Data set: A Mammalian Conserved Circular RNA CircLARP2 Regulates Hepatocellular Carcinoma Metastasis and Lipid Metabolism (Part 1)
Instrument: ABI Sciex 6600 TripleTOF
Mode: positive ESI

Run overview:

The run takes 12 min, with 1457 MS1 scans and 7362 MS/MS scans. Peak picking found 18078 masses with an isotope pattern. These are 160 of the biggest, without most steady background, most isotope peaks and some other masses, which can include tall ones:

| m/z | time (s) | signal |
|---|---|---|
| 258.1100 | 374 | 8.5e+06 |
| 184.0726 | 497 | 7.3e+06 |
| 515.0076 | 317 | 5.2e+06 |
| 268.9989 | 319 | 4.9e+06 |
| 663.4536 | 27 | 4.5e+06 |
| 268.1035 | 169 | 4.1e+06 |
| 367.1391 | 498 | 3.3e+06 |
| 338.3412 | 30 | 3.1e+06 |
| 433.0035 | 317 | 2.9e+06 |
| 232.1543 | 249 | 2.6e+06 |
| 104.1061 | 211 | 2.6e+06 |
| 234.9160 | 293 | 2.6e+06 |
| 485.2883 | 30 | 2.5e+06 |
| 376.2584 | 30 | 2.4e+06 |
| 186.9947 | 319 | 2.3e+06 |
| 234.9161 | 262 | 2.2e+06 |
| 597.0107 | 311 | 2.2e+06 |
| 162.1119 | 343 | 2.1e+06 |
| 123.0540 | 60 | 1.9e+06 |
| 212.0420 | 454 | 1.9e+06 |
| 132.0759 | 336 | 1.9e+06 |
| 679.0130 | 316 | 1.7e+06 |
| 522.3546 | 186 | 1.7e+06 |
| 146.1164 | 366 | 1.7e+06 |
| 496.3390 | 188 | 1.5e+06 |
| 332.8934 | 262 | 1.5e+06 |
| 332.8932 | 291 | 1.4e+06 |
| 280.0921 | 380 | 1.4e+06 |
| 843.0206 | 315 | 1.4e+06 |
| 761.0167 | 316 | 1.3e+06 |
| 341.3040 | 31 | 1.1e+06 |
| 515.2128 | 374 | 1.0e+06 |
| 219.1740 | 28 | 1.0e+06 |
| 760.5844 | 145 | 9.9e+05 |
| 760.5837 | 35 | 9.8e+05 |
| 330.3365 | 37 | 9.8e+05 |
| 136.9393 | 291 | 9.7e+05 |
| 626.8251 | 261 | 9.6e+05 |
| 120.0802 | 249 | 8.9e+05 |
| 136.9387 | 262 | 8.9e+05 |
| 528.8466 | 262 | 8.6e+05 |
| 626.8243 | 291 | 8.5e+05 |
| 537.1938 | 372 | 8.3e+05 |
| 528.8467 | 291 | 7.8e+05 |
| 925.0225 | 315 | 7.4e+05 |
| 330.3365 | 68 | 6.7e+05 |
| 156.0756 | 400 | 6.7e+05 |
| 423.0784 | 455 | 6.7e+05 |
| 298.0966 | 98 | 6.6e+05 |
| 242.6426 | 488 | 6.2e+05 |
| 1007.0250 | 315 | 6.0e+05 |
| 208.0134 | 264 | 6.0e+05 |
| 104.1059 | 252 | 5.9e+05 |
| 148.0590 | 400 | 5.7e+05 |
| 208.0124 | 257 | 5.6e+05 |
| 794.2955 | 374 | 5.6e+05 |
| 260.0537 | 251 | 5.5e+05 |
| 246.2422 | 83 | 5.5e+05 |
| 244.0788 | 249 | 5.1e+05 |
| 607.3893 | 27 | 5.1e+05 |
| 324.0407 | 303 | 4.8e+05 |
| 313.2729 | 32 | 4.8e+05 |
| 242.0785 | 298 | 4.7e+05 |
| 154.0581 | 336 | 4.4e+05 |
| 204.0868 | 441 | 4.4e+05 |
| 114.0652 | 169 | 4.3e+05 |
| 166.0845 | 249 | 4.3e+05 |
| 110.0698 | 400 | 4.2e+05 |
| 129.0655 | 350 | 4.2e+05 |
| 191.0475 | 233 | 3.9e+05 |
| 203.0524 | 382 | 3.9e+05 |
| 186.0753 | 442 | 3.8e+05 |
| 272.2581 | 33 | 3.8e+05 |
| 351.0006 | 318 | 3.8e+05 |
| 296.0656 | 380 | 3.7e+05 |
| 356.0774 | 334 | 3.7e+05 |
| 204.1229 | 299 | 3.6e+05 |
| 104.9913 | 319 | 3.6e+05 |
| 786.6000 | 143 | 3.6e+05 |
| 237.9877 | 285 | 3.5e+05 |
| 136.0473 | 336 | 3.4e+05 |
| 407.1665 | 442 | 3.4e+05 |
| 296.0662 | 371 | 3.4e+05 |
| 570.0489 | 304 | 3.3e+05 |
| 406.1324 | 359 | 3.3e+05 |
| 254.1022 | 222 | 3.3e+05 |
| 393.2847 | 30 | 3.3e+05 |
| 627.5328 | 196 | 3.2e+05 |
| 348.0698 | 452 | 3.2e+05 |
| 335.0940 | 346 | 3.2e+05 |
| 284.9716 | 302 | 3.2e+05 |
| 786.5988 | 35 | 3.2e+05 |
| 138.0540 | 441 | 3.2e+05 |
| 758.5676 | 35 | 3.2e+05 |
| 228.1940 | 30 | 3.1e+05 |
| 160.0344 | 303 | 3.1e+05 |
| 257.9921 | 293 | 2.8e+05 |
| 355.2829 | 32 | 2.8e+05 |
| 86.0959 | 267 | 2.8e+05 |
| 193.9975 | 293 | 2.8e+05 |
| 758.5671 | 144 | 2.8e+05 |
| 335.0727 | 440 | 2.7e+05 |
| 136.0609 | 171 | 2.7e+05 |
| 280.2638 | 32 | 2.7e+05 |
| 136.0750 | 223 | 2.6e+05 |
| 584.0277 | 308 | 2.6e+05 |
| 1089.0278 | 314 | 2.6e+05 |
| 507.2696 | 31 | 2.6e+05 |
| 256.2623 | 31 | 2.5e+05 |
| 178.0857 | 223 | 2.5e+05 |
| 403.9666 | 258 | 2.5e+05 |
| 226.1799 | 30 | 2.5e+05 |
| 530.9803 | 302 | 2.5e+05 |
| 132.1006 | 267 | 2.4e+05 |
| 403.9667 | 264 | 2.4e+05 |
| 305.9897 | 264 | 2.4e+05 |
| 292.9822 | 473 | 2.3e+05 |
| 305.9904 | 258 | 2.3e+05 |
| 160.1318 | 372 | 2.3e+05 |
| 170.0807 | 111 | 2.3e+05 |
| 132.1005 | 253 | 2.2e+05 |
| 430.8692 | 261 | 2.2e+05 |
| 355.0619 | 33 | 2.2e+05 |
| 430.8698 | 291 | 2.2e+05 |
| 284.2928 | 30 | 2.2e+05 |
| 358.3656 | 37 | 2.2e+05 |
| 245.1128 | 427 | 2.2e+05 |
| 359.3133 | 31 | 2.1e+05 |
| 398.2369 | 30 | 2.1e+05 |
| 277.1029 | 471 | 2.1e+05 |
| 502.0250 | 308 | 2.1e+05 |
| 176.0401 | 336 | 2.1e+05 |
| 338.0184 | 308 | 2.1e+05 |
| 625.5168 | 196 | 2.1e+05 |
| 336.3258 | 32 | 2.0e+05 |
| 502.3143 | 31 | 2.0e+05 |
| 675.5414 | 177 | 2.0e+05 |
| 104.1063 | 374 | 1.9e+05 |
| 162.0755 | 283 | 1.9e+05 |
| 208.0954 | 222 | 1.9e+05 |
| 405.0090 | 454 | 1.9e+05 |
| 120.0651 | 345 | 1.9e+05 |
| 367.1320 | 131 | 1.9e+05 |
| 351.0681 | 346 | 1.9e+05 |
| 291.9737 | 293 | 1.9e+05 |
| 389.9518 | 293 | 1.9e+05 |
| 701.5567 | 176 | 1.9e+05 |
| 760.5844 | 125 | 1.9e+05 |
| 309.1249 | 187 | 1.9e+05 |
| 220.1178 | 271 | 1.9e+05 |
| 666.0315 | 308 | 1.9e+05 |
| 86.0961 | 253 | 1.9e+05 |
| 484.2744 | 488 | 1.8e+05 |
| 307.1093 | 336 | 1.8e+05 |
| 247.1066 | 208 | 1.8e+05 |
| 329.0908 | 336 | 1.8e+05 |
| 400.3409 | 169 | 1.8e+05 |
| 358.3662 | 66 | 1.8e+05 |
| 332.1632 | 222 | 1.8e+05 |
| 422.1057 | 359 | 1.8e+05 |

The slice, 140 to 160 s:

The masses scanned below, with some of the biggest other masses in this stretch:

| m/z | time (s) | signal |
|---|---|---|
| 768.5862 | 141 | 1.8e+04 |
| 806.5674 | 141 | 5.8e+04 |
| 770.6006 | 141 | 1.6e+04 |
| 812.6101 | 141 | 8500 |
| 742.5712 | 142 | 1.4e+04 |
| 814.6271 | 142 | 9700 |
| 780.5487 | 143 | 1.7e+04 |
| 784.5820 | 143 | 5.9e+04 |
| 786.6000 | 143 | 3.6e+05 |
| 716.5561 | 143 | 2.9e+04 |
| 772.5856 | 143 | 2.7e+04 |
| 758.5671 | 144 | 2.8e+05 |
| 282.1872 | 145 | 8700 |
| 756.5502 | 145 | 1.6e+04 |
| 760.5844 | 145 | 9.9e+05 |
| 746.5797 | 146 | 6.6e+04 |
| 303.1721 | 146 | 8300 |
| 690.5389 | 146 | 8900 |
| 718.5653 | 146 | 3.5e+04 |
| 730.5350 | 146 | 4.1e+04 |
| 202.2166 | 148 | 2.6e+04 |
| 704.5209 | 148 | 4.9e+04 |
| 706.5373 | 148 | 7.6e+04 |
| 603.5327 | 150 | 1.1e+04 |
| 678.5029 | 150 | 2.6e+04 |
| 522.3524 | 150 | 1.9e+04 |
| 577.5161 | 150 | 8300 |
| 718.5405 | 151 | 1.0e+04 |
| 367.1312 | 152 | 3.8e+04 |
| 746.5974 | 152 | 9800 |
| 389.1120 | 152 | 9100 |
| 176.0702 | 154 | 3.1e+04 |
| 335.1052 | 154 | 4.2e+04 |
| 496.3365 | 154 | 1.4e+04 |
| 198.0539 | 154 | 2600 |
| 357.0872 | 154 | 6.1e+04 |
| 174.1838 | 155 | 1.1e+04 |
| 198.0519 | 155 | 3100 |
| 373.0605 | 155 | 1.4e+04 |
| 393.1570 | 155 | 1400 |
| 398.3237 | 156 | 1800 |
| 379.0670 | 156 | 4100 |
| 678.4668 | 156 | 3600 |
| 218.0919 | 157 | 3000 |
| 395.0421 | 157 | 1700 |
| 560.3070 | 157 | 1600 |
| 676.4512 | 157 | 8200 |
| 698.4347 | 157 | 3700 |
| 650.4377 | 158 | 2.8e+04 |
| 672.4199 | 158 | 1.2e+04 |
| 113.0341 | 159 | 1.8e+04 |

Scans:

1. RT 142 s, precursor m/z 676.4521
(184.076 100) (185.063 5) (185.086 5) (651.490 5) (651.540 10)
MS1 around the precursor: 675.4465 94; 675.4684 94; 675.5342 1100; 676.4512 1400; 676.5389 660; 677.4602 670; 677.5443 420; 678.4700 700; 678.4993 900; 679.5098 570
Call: Best ion formula, uncertain: C35H67NO9P+. (p = 0.64).
Fragment ions: 184.076 C12H10NO+

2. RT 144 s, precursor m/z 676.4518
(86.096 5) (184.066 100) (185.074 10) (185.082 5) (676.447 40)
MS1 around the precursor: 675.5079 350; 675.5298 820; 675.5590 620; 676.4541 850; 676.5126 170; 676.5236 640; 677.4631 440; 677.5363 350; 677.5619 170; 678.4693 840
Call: Best ion formula, uncertain: C35H67NO9P+. A better scan would help confirm this. (p = 0.82).
Fragment ions: 676.447 C35H67NO9P+ precursor; 185.082 C9H13O4+; 86.096 C5H12N+

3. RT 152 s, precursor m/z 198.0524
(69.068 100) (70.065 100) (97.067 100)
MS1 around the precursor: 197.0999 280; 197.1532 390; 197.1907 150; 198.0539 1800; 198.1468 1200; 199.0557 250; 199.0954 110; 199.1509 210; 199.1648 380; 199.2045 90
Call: Best ion formula, uncertain: C10H9NNaO2+. Another ion of the same compound would help confirm this. Much of the strong signal is not assigned to this ion.

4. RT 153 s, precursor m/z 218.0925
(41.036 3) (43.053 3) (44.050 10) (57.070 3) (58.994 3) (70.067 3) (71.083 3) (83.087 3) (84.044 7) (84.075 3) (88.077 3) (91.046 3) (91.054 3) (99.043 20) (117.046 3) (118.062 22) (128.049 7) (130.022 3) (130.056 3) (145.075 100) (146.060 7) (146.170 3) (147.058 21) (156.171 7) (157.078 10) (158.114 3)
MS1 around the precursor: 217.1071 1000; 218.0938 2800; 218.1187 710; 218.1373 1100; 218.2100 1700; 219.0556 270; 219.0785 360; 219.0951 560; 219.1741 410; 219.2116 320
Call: Ion C11H12N3O2+, likely [M+H]+ of C11H11N3O2; structure open. (p = 0.81) The spectrum may be mixed.
Fragment ions: 146.060 C9H8NO+; 145.075 C9H9N2+; 128.049 C9H6N+; 118.062 C3H8N3O2+; 99.043 C5H7O2+; 84.044 C4H6NO+; 44.050 C2H6N+

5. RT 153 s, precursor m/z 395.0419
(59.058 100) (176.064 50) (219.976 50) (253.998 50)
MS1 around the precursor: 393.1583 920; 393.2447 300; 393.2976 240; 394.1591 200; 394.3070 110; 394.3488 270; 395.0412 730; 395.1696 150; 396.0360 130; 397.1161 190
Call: Composition C16H17KN2NaO4S+; not identified further. Another ion of the same compound would help confirm this. (p = 0.92) The spectrum may be mixed.

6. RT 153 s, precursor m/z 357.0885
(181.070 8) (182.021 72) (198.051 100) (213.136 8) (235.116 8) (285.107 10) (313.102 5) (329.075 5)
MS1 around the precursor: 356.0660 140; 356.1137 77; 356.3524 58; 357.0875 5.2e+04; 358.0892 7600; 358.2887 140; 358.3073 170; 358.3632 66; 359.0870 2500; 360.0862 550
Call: Likely Penicillin G, CC1(C)SC2C(NC(=O)Cc3ccccc3)C(=O)N2C1C(=O)O or a close isomer (C16H18N2O4S, [M+Na]+). (p = 0.87).
Fragment ions: 198.051 C10H9NNaO2+; 182.021 C9H5NNaO2+

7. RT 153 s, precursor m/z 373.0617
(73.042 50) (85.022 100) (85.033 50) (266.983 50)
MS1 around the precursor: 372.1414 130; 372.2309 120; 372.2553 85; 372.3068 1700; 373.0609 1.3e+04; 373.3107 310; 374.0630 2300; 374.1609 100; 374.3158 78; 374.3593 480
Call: Comes out with scan 6, and the two masses fit one molecule, C16H18N2O4S, as [M+Na]+ there and [M+K]+ here. So this ion is probably C16H18KN2O4S+.

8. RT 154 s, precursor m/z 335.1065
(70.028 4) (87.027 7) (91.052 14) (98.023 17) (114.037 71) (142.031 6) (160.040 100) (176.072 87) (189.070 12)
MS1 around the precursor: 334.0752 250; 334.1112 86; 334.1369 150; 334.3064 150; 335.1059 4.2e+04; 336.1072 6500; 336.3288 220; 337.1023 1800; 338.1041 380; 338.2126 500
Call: Comes out with scan 6, and the two masses fit one molecule, C16H18N2O4S, as [M+Na]+ there and [M+H]+ here. Penicillin G, C16H18N2O4S, [M+H]+, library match (level 2). SMILES CC1(C)SC2C(N=C(O)Cc3ccccc3)C(=O)N2C1C(=O)O.
Fragment ions: 176.072 C10H10NO2+; 160.040 C9H6NO2+; 142.031 C6H8NOS+; 114.037 C5H8NS+; 98.023 C4H4NO2+; 87.027 C4H7S+

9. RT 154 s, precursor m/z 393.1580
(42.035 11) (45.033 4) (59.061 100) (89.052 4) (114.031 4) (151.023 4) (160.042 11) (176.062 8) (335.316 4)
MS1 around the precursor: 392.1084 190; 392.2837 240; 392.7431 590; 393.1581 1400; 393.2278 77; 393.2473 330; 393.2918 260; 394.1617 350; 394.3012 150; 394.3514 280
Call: Low-mass fragments fit 59.061 C2H7N2+, 42.035 C2H4N+. The spectrum may be mixed.

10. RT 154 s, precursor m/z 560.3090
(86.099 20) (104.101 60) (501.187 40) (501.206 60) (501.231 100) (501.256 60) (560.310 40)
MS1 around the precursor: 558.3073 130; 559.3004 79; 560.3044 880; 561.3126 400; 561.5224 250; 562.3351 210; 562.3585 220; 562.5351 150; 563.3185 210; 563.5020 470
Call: Best ion formula, uncertain: C26H52KNO7P+. Another ion of the same compound would help confirm this. Much of the strong signal is not assigned to this ion.

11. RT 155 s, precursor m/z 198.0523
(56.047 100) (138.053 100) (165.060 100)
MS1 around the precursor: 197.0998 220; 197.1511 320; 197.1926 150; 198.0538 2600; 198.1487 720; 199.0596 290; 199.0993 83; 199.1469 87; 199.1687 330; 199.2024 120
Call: Comes out with scan 6, whose fragments include this mass, so it may be a piece formed before the scan. From this scan alone: Best ion formula, uncertain: C10H9NNaO2+. Another ion of the same compound would help confirm this. Much of the strong signal is not assigned to this ion.

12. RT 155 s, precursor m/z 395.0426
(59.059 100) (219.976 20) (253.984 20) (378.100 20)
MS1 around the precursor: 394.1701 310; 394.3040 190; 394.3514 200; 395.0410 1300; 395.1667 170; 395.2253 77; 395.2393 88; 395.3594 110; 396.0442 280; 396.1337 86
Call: Composition C16H17KN2NaO4S+; not identified further. Another ion of the same compound would help confirm this. (p = 0.98).
Fragment ions: 59.059 C2H7N2+

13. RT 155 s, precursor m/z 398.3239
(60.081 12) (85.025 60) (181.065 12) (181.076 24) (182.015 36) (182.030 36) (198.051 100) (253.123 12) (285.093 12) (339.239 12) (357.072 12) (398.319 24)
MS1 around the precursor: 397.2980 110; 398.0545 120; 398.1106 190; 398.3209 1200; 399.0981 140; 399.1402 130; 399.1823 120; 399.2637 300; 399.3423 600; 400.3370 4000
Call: Best ion formula, uncertain: C23H44NO4+. A better scan would help confirm this. Much of the strong signal is not assigned to this ion.

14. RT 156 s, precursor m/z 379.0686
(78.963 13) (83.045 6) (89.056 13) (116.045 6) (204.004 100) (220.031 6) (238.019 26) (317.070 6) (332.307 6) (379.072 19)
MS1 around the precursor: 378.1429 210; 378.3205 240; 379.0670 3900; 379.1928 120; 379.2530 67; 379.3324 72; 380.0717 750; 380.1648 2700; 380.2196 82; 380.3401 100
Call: Appears at about the same time as scan 6, and the two masses fit one molecule, C16H18N2O4S, as [M+Na]+ there and [M+2Na-H]+ here. From this scan alone: Formula candidates: C13H16N4NaO6S+ 0.10.

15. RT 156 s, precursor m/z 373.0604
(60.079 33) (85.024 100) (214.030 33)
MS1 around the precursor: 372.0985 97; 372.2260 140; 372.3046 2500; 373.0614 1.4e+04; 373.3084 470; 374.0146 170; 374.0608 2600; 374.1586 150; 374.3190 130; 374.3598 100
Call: Comes out with scan 6, and together they fit one molecule, C16H18N2O4S, as [M+Na]+ there and [M+K]+ here. So this ion is probably C16H18KN2O4S+.

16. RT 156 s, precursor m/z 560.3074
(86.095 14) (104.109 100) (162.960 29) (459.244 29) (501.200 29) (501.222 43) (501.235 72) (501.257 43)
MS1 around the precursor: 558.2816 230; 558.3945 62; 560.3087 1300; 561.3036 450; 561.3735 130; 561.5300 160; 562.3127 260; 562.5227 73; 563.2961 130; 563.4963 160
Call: Mass differences fit C3H9N to 501.235. Low-mass fragments fit 86.095 C5H12N+.

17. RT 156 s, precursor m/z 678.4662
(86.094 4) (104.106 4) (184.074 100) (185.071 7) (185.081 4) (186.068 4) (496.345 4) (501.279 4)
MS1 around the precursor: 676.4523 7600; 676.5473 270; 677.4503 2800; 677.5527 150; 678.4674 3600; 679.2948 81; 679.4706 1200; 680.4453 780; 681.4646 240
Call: Ion C35H69NO9P+, likely [M+H]+ of C35H68NO9P; structure open. (p = 0.79)

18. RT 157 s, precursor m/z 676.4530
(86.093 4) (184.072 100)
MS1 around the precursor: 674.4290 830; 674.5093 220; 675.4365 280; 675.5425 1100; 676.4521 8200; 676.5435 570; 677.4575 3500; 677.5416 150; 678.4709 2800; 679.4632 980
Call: Best ion formula, uncertain: C35H67NO9P+.
Fragment ions: 184.072 C5H15NO4P+

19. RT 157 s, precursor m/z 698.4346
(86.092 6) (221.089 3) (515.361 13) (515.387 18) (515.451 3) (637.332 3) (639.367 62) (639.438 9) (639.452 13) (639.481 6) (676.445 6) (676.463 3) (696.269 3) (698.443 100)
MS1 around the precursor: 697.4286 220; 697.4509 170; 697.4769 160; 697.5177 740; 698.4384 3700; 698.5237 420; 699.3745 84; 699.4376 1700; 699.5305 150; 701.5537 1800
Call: Ion C35H66NNaO9P+, likely [M+Na]+ of C35H66NO9P; structure open. A better scan would help confirm this. (p = 0.74).
Fragment ions: 698.443 C35H66NNaO9P+ precursor; 639.367 C32H57NaO9P+; 515.451 C34H59O3+

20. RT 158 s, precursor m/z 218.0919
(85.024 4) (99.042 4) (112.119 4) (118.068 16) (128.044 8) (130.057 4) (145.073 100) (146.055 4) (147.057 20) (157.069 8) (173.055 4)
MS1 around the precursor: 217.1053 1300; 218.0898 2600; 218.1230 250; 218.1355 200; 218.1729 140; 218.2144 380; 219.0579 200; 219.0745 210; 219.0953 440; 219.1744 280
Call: Best ion formula, uncertain: C11H12N3O2+. The call may need more than this one scan. Much of the strong signal is not assigned to this ion.

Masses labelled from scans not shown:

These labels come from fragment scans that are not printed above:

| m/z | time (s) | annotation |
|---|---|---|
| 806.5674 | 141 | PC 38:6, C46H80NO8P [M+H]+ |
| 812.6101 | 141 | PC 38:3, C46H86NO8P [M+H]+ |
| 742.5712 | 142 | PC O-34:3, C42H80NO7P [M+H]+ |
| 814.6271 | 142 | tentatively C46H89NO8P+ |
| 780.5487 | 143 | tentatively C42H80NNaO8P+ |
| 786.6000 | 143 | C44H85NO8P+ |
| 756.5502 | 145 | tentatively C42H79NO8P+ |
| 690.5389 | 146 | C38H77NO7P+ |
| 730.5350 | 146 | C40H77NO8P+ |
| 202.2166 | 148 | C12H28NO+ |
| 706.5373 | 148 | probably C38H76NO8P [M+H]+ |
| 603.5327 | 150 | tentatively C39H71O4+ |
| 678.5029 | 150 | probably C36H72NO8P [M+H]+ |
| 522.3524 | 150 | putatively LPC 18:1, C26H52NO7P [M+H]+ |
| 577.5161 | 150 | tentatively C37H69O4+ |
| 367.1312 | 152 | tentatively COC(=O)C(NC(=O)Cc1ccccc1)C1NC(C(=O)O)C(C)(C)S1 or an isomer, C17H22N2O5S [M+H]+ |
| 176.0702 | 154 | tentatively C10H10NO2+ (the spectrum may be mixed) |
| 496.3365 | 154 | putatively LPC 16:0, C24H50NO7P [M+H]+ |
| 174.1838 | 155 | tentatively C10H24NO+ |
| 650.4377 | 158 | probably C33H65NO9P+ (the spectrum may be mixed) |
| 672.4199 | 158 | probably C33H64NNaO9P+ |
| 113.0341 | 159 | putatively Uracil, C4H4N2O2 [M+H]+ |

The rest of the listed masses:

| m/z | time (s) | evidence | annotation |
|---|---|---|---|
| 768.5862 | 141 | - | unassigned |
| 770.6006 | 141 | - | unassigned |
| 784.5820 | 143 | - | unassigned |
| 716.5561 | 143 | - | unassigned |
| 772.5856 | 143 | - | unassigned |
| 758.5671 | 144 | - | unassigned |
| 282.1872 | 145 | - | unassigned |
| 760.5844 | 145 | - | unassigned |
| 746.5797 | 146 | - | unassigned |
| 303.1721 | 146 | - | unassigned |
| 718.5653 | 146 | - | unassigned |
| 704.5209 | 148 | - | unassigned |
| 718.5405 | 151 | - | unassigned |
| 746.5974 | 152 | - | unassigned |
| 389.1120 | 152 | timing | probably [M+Na]+ of the molecule that gives 367.1312 (C17H22N2O5S) |
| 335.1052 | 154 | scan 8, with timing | probably [M+H]+ of the molecule that gives 357.0872 (likely Penicillin G or an isomer) |
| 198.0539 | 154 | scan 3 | tentatively C10H9NNaO2+ (the spectrum may be mixed) |
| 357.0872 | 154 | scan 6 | likely Penicillin G or an isomer, C16H18N2O4S [M+Na]+ |
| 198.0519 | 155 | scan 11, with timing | C10H9NNaO2+, probably an in-source fragment of the molecule that gives 357.0872 (likely Penicillin G or an isomer) |
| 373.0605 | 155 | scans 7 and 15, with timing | probably [M+K]+ of the molecule that gives 357.0872 (likely Penicillin G or an isomer) |
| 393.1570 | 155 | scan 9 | unassigned |
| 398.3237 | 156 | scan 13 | tentatively C23H44NO4+ (the spectrum may be mixed) |
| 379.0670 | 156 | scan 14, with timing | probably [M+2Na-H]+ of the molecule that gives 357.0872 (likely Penicillin G or an isomer) |
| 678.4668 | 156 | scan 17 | probably C35H68NO9P [M+H]+ |
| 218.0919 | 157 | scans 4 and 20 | probably C11H11N3O2 [M+H]+ (the spectrum may be mixed) |
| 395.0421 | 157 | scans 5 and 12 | probably C16H17KN2NaO4S+ (the spectrum may be mixed) |
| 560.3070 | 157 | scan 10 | tentatively C26H52KNO7P+ (the spectrum may be mixed) |
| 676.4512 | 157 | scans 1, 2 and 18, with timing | probably [M+H]+ of the molecule that gives 698.4347 (C35H66NO9P) |
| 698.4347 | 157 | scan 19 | probably C35H66NO9P [M+Na]+ |

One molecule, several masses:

- At 152 s, 2 masses probably come from one molecule, tentatively COC(=O)C(NC(=O)Cc1ccccc1)C1NC(C(=O)O)C(C)(C)S1 or an isomer (C17H22N2O5S): 367.1312 [M+H]+ and 389.1120 [M+Na]+.
- At 154 s, 5 masses probably come from one molecule, likely Penicillin G or an isomer (C16H18N2O4S): 357.0872 [M+Na]+, 335.1052 [M+H]+, 373.0605 [M+K]+, 379.0670 [M+2Na-H]+ and 198.0519 fragment.
- At 157 s, 2 masses probably come from one molecule, C35H66NO9P: 698.4347 [M+Na]+ and 676.4512 [M+H]+.